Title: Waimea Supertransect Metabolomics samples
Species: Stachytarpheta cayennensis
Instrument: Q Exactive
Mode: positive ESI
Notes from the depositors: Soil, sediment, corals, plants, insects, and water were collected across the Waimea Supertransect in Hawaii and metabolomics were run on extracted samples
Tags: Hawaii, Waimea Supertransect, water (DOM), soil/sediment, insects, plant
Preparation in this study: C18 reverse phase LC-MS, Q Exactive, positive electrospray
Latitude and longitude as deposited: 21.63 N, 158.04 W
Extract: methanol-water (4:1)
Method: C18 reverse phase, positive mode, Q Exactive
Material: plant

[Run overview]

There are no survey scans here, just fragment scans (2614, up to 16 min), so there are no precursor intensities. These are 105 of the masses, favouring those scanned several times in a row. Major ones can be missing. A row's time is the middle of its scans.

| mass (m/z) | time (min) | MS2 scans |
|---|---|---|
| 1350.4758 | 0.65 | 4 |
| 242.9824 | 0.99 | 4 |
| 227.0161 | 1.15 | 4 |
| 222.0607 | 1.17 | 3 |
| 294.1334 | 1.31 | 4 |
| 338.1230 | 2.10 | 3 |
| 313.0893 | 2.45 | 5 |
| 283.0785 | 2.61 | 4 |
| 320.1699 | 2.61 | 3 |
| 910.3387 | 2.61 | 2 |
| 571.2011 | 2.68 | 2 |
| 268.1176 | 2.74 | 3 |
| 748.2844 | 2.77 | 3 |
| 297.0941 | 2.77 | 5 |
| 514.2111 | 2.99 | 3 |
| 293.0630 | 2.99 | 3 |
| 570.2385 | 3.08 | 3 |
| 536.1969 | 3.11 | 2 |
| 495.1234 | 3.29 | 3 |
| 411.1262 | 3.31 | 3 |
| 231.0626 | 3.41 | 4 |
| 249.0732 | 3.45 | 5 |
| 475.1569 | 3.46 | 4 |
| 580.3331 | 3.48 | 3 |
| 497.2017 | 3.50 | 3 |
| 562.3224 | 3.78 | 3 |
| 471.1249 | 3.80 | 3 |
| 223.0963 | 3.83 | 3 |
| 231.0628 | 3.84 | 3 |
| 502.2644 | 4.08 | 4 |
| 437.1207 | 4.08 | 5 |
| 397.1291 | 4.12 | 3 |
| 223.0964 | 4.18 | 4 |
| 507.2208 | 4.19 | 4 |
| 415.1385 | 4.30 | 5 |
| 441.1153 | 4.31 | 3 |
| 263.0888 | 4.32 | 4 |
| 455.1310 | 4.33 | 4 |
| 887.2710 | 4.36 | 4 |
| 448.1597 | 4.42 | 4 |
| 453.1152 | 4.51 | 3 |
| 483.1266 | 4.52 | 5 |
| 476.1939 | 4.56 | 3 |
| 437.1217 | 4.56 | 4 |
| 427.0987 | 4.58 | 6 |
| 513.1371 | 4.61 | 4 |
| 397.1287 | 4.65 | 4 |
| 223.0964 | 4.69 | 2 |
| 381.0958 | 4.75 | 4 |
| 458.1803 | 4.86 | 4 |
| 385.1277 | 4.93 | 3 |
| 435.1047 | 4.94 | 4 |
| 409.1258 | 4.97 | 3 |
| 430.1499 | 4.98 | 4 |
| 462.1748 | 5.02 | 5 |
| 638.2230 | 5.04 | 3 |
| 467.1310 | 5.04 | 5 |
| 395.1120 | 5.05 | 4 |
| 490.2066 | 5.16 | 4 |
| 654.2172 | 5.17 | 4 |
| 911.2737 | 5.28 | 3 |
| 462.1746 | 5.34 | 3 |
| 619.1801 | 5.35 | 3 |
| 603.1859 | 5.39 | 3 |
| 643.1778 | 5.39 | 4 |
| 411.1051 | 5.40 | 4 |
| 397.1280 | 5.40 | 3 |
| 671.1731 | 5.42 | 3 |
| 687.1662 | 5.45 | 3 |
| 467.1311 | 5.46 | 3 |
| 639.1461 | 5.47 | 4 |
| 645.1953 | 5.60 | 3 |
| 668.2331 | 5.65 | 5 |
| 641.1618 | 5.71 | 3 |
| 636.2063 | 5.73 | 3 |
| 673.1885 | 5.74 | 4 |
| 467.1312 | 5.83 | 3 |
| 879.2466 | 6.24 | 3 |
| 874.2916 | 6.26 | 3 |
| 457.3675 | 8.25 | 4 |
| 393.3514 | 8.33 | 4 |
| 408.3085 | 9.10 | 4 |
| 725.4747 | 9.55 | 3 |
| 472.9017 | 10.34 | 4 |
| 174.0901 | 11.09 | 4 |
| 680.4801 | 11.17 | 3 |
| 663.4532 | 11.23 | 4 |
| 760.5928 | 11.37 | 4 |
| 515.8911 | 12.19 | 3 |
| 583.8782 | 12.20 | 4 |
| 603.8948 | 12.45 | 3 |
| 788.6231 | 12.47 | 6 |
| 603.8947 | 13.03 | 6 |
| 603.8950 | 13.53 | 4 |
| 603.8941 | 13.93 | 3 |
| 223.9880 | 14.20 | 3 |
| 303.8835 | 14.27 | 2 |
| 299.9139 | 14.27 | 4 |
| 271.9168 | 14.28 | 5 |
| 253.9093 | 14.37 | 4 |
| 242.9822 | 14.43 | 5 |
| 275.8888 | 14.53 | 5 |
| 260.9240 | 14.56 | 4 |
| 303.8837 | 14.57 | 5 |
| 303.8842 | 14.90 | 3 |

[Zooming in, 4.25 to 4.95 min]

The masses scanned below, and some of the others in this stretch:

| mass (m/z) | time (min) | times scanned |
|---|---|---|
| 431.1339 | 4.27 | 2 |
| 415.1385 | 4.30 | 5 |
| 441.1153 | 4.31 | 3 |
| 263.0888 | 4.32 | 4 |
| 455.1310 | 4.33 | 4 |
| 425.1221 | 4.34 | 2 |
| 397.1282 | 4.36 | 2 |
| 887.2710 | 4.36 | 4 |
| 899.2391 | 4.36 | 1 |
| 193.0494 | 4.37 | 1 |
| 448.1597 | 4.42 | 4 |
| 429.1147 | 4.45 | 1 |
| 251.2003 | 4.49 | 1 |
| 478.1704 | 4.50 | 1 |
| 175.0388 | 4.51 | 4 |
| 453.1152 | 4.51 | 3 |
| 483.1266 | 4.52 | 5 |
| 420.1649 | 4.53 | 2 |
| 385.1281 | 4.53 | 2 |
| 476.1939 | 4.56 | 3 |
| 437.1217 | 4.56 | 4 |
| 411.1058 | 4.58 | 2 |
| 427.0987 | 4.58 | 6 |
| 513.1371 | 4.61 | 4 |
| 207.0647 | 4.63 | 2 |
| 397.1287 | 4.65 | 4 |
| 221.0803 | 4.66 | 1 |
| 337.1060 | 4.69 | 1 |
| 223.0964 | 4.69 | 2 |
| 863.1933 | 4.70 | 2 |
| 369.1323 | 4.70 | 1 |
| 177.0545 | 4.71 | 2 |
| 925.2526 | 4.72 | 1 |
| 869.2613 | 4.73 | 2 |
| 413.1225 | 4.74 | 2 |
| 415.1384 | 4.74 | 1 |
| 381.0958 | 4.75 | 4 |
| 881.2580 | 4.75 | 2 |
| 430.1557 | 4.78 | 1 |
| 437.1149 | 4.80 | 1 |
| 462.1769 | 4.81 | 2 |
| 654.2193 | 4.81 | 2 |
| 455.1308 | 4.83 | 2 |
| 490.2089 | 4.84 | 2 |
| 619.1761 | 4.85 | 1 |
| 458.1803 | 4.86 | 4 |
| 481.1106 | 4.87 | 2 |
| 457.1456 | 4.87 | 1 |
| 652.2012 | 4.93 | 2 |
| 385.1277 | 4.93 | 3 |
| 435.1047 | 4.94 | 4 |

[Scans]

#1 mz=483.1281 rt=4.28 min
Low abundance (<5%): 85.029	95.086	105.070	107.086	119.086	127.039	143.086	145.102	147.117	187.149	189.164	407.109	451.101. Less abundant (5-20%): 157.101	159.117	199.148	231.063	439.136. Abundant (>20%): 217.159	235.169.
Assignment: The ion is best explained as C25H23O10+.
Peak formulas, by exact mass:
107.086: C8H11+
119.086: C9H11+
157.101: C12H13+
159.117: C12H15+

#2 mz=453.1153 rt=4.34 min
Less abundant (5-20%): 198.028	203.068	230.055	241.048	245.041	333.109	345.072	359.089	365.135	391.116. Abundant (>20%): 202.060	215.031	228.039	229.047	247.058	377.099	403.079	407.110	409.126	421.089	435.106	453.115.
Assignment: Likely formula C22H22O9 ([M+Na]+, ion C22H22NaO9+). Confidence 0.98.
Peak formulas, by exact mass:
198.028: C10H7NaO3+•
202.060: C10H11NaO3+•
203.068: C10H12NaO3+
215.031: C10H8NaO4+
228.039: C11H9NaO4+•
241.048: C12H10NaO4+
247.058: C11H12NaO5+
333.109: C19H18NaO4+
359.089: C20H16NaO5+ (C2H6O4 lost)
377.099: C20H18NaO6+ (C2H4O3 lost)
391.116: C21H20NaO6+ (CH2O3 lost)
407.110: C21H20NaO7+ (CH2O2 lost)
409.126: C21H22NaO7+ (CO2 lost)
421.089: C21H18NaO8+ (CH4O lost)
435.106: C22H20NaO8+ (H2O lost)
453.115: C22H22NaO9+ precursor

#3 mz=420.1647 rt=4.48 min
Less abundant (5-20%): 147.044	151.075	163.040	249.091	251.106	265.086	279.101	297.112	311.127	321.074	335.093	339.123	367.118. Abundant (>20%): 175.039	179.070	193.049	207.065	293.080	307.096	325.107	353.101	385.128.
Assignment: Likely formula C21H22O8 ([M+NH4]+, ion C21H26NO8+). Confidence 0.99.
Peak formulas, by exact mass:
147.044: C9H7O2+
151.075: C9H11O2+
163.040: C9H7O3+
175.039: C10H7O3+
179.070: C10H11O3+
193.049: C10H9O4+
207.065: C11H11O4+
251.106: C17H15O2+
335.093: C20H15O5+
339.123: C20H19O5+
367.118: C21H19O6+ (2 H2O + NH3 lost)
385.128: C21H21O7+ (H2O + NH3 lost)

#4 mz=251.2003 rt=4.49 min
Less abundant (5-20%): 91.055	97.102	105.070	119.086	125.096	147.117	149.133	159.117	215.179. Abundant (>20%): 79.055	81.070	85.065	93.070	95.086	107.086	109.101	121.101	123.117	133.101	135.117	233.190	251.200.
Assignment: Composition C16H27O2+; not identified further. Confidence 1.00.
Peak formulas, by exact mass:
79.055: C6H7+
81.070: C6H9+
85.065: C5H9O+
91.055: C7H7+
93.070: C7H9+
95.086: C7H11+
97.102: C7H13+
105.070: C8H9+
107.086: C8H11+
109.101: C8H13+
119.086: C9H11+
121.101: C9H13+
123.117: C9H15+
125.096: C8H13O+
133.101: C10H13+
135.117: C10H15+
147.117: C11H15+
149.133: C11H17+
233.190: C16H25O+ (H2O lost)
251.200: C16H27O2+ precursor

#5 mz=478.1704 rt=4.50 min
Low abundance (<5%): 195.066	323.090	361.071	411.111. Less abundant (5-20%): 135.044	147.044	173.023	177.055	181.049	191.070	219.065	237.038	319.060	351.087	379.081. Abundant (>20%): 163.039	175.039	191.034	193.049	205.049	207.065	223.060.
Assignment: Likely formula C23H24O10 ([M+NH4]+, ion C23H28NO10+). Confidence 0.98.
Peak formulas, by exact mass:
135.044: C8H7O2+
147.044: C9H7O2+
163.039: C9H7O3+
175.039: C10H7O3+
177.055: C10H9O3+
181.049: C9H9O4+
191.034: C10H7O4+
191.070: C11H11O3+
193.049: C10H9O4+
195.066: C10H11O4+
205.049: C11H9O4+
207.065: C11H11O4+
219.065: C12H11O4+
223.060: C11H11O5+
351.087: C20H15O6+

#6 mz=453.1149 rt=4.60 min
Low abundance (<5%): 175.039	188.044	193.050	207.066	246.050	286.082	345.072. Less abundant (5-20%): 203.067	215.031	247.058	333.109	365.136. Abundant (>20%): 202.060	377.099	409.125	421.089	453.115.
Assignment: Likely formula C22H22O9 ([M+Na]+, ion C22H22NaO9+). Confidence 0.96.
Peak formulas, by exact mass:
175.039: C10H7O3+
193.050: C10H9O4+
202.060: C10H11NaO3+•
207.066: C11H11O4+
215.031: C10H8NaO4+
247.058: C11H12NaO5+
365.136: C20H22NaO5+ (C2O4 lost)
377.099: C20H18NaO6+ (C2H4O3 lost)
409.125: C21H22NaO7+ (CO2 lost)
453.115: C22H22NaO9+ precursor

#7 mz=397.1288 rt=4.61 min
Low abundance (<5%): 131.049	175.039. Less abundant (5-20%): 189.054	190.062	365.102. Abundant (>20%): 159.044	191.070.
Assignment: Composition C22H21O7+; not identified further. Confidence 0.99.
Peak formulas, by exact mass:
131.049: C9H7O+
159.044: C10H7O2+
175.039: C10H7O3+
189.054: C11H9O3+
191.070: C11H11O3+
365.102: C21H17O6+ (CH4O lost)

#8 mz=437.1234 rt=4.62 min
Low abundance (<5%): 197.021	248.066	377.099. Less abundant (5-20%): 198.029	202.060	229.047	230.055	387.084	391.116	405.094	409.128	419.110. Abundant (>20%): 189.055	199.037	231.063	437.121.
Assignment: The ion is best explained as C18H14FN10O3+.
Peak formulas, by exact mass:
229.047: C9H5N6O2+
231.063: C9H7N6O2+
387.084: C17H9N9O3+•
409.128: C17H14FN10O2+ (CO lost)
437.121: C18H14FN10O3+ precursor

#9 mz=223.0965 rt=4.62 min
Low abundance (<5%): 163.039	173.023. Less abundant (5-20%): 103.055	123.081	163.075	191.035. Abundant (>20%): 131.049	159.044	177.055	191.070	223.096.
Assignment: Likely formula C12H14O4 ([M+H]+, ion C12H15O4+). Confidence 0.91.
Peak formulas, by exact mass:
103.055: C8H7+
123.081: C8H11O+
131.049: C9H7O+ (C3H8O3 lost)
159.044: C10H7O2+
163.075: C10H11O2+ (C2H4O2 lost)
177.055: C10H9O3+ (C2H6O lost)
191.070: C11H11O3+ (CH4O lost)
223.096: C12H15O4+ precursor
Ranked candidates for C12H14O4 [M+H]+:
dimethyl 2-benzylpropanedioate, COC(=O)C(Cc1ccccc1)C(=O)OC 0.06
dimethyl 3,3a,6,6a-tetrahydropentalene-1,4-dicarboxylate, COC(=O)C1=CCC2C(C(=O)OC)=CCC12 0.04
not listed 0.90

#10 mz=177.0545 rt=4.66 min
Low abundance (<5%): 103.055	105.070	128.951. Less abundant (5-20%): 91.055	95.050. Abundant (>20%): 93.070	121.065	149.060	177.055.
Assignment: Composition C10H9O3+; not identified further. Confidence 1.00.
Peak formulas, by exact mass:
91.055: C7H7+ (C3H2O3 lost)
93.070: C7H9+ (C3O3 lost)
95.050: C6H7O+ (C4H2O2 lost)
121.065: C8H9O+ (C2O2 lost)
149.060: C9H9O2+ (CO lost)
177.055: C10H9O3+ precursor

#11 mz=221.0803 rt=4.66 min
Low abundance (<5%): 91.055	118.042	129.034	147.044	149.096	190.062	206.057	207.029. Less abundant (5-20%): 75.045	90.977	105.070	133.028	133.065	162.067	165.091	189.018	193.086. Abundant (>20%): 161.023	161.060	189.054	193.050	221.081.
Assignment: Composition C12H13O4+; not identified further. Confidence 1.00.
Peak formulas, by exact mass:
75.045: C3H7O2+
91.055: C7H7+
105.070: C8H9+
129.034: C9H5O+ (C3H8O3 lost)
133.028: C8H5O2+ (C4H8O2 lost)
133.065: C9H9O+ (C3H4O3 lost)
147.044: C9H7O2+ (C3H6O2 lost)
149.096: C10H13O+ (C2O3 lost)
161.023: C9H5O3+ (C3H8O lost)
161.060: C10H9O2+ (C2H4O2 lost)
162.067: C10H10O2+•
165.091: C10H13O2+ (C2O2 lost)
189.054: C11H9O3+ (CH4O lost)
193.050: C10H9O4+ (C2H4 lost)
193.086: C11H13O3+ (CO lost)
221.081: C12H13O4+ precursor

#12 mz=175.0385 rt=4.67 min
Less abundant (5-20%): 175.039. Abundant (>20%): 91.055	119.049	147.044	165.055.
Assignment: Composition C10H7O3+; not identified further. Confidence 1.00.
Peak formulas, by exact mass:
91.055: C7H7+ (C3O3 lost)
119.049: C8H7O+ (C2O2 lost)
147.044: C9H7O2+ (CO lost)
175.039: C10H7O3+ precursor

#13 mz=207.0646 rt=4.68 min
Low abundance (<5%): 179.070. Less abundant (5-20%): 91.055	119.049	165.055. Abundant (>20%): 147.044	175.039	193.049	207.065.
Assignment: Composition C11H11O4+; not identified further. Confidence 1.00.
Peak formulas, by exact mass:
91.055: C7H7+
119.049: C8H7O+ (C3H4O3 lost)
147.044: C9H7O2+ (C2H4O2 lost)
165.055: C9H9O3+ (C2H2O lost)
175.039: C10H7O3+ (CH4O lost)
193.049: C10H9O4+ (CH2 lost)
207.065: C11H11O4+ precursor

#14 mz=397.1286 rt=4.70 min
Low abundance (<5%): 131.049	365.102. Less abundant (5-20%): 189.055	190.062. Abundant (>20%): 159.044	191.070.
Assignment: Composition C22H21O7+; not identified further. Confidence 0.99.
Peak formulas, by exact mass:
159.044: C10H7O2+
189.055: C11H9O3+
191.070: C11H11O3+
365.102: C21H17O6+ (CH4O lost)

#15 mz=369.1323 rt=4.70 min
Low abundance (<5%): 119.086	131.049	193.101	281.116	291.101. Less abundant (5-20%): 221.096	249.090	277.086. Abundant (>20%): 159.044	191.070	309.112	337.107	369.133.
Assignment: Composition C21H21O6+; not identified further. Confidence 0.98.
Peak formulas, by exact mass:
131.049: C9H7O+
159.044: C10H7O2+
191.070: C11H11O3+
221.096: C16H13O+
277.086: C18H13O3+ (C3H8O3 lost)
337.107: C20H17O5+ (CH4O lost)
369.133: C21H21O6+ precursor

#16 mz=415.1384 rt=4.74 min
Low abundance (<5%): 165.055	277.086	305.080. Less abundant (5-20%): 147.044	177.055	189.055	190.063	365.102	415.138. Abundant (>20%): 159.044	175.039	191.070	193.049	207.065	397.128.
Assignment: Composition C22H23O8+; not identified further. Confidence 1.00.
Peak formulas, by exact mass:
147.044: C9H7O2+
159.044: C10H7O2+
175.039: C10H7O3+
177.055: C10H9O3+
189.055: C11H9O3+
191.070: C11H11O3+
193.049: C10H9O4+
207.065: C11H11O4+
277.086: C18H13O3+
397.128: C22H21O7+ (H2O lost)
415.138: C22H23O8+ precursor

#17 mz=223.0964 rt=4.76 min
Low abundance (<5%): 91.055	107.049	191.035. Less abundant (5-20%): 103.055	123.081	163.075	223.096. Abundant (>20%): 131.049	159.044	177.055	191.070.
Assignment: Likely formula C12H14O4 ([M+H]+, ion C12H15O4+). Confidence 0.91.
Peak formulas, by exact mass:
103.055: C8H7+
123.081: C8H11O+
131.049: C9H7O+ (C3H8O3 lost)
159.044: C10H7O2+
163.075: C10H11O2+ (C2H4O2 lost)
177.055: C10H9O3+ (C2H6O lost)
191.070: C11H11O3+ (CH4O lost)
223.096: C12H15O4+ precursor
Ranked candidates for C12H14O4 [M+H]+:
dimethyl 2-benzylpropanedioate, COC(=O)C(Cc1ccccc1)C(=O)OC 0.06
dimethyl 3,3a,6,6a-tetrahydropentalene-1,4-dicarboxylate, COC(=O)C1=CCC2C(C(=O)OC)=CCC12 0.04
not listed 0.90

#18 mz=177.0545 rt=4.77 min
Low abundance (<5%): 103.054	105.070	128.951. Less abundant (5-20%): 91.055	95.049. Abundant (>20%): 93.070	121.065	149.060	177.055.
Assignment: Composition C10H9O3+; not identified further. Confidence 1.00.
Peak formulas, by exact mass:
91.055: C7H7+ (C3H2O3 lost)
93.070: C7H9+ (C3O3 lost)
95.049: C6H7O+ (C4H2O2 lost)
105.070: C8H9+ (C2O3 lost)
121.065: C8H9O+ (C2O2 lost)
149.060: C9H9O2+ (CO lost)
177.055: C10H9O3+ precursor

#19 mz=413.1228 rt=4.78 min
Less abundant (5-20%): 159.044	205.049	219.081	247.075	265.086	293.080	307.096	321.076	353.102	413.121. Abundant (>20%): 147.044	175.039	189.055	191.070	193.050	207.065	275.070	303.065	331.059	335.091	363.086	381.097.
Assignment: Composition C22H21O8+; not identified further. Confidence 0.98.
Peak formulas, by exact mass:
147.044: C9H7O2+
159.044: C10H7O2+
175.039: C10H7O3+
189.055: C11H9O3+
191.070: C11H11O3+
193.050: C10H9O4+
205.049: C11H9O4+
207.065: C11H11O4+
219.081: C16H11O+
247.075: C17H11O2+
265.086: C17H13O3+
275.070: C18H11O3+
303.065: C19H11O4+
307.096: C19H15O4+
321.076: C19H13O5+ (C3H8O3 lost)
353.102: C20H17O6+ (C2H4O2 lost)
363.086: C21H15O6+
381.097: C21H17O7+ (CH4O lost)
413.121: C22H21O8+ precursor

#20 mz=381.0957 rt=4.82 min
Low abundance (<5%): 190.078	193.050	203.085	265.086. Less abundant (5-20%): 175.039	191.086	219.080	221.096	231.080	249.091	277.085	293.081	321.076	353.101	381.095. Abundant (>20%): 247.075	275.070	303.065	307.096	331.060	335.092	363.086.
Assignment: Tentative composition C21H17O7+.

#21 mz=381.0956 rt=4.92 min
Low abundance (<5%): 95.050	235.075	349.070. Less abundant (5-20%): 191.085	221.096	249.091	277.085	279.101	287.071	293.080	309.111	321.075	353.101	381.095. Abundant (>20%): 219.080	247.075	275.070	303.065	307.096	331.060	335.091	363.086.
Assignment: Tentative composition C21H17O7+. Confidence 0.66.
Peak formulas, by exact mass:
191.085: C15H11+
219.080: C16H11O+
221.096: C16H13O+
247.075: C17H11O2+
249.091: C17H13O2+
275.070: C18H11O3+
279.101: C18H15O3+
287.071: C19H11O3+ (C2H6O4 lost)
331.060: C20H11O5+
363.086: C21H15O6+ (H2O lost)
381.095: C21H17O7+ precursor

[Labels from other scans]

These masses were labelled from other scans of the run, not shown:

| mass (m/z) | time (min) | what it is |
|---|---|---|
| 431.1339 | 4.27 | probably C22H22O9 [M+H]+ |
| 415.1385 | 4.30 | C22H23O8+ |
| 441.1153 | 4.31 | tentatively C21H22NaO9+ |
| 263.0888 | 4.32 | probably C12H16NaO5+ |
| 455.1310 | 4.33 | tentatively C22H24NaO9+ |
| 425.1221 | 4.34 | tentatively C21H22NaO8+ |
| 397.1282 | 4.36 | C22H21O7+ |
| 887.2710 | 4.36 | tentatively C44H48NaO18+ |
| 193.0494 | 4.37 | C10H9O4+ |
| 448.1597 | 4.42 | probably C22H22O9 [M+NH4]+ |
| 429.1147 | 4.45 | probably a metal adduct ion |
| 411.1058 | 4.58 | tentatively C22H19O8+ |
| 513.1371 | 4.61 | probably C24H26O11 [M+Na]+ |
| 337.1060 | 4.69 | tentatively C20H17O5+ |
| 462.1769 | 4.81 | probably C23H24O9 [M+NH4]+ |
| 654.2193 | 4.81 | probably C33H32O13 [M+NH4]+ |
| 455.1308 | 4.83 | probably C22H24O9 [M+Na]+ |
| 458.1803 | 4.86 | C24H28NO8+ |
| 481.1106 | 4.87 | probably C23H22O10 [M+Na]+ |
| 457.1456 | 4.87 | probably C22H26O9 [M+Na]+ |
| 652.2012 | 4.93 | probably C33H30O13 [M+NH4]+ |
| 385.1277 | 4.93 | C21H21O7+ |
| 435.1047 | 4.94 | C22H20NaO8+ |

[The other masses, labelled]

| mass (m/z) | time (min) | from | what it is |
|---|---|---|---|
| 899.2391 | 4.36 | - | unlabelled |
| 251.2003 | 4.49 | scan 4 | C16H27O2+ |
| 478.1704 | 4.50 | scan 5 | probably C23H24O10 [M+NH4]+ |
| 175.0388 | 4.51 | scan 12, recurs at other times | C10H7O3+ (perhaps background, or a peak's tail) |
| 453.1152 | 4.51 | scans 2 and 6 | probably C22H22O9 [M+Na]+ |
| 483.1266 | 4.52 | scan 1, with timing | C25H23O10+, though it may just be [M+Na]+ of the molecule that gives 478.1704 (C23H24O10) |
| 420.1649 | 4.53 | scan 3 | probably C21H22O8 [M+NH4]+ |
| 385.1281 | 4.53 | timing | probably [M+H-H2O]+ of the molecule that gives 420.1649 (C21H22O8) |
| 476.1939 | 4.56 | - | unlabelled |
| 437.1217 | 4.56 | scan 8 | C18H14FN10O3+ |
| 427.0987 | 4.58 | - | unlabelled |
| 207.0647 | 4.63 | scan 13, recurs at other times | C11H11O4+ (perhaps background, or a peak's tail) |
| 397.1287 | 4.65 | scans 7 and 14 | C22H21O7+ |
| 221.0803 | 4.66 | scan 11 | C12H13O4+ |
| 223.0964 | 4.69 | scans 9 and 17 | probably C12H14O4 [M+H]+ |
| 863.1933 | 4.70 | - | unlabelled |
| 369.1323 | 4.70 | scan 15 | C21H21O6+ |
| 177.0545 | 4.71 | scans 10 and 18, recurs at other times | C10H9O3+ (perhaps background, or a peak's tail) |
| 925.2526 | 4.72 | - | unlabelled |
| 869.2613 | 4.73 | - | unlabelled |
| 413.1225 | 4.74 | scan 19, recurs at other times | C22H21O8+ (perhaps background, or a peak's tail) |
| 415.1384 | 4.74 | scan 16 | C22H23O8+ |
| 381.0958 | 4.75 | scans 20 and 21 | tentatively C21H17O7+ |
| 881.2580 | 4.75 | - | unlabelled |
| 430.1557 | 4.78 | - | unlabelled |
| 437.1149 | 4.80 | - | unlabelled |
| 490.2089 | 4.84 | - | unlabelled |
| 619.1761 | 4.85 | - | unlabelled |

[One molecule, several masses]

- At 4.53 min, 2 masses probably come from one molecule, C21H22O8: 420.1649 [M+NH4]+ and 385.1281 [M+H-H2O]+.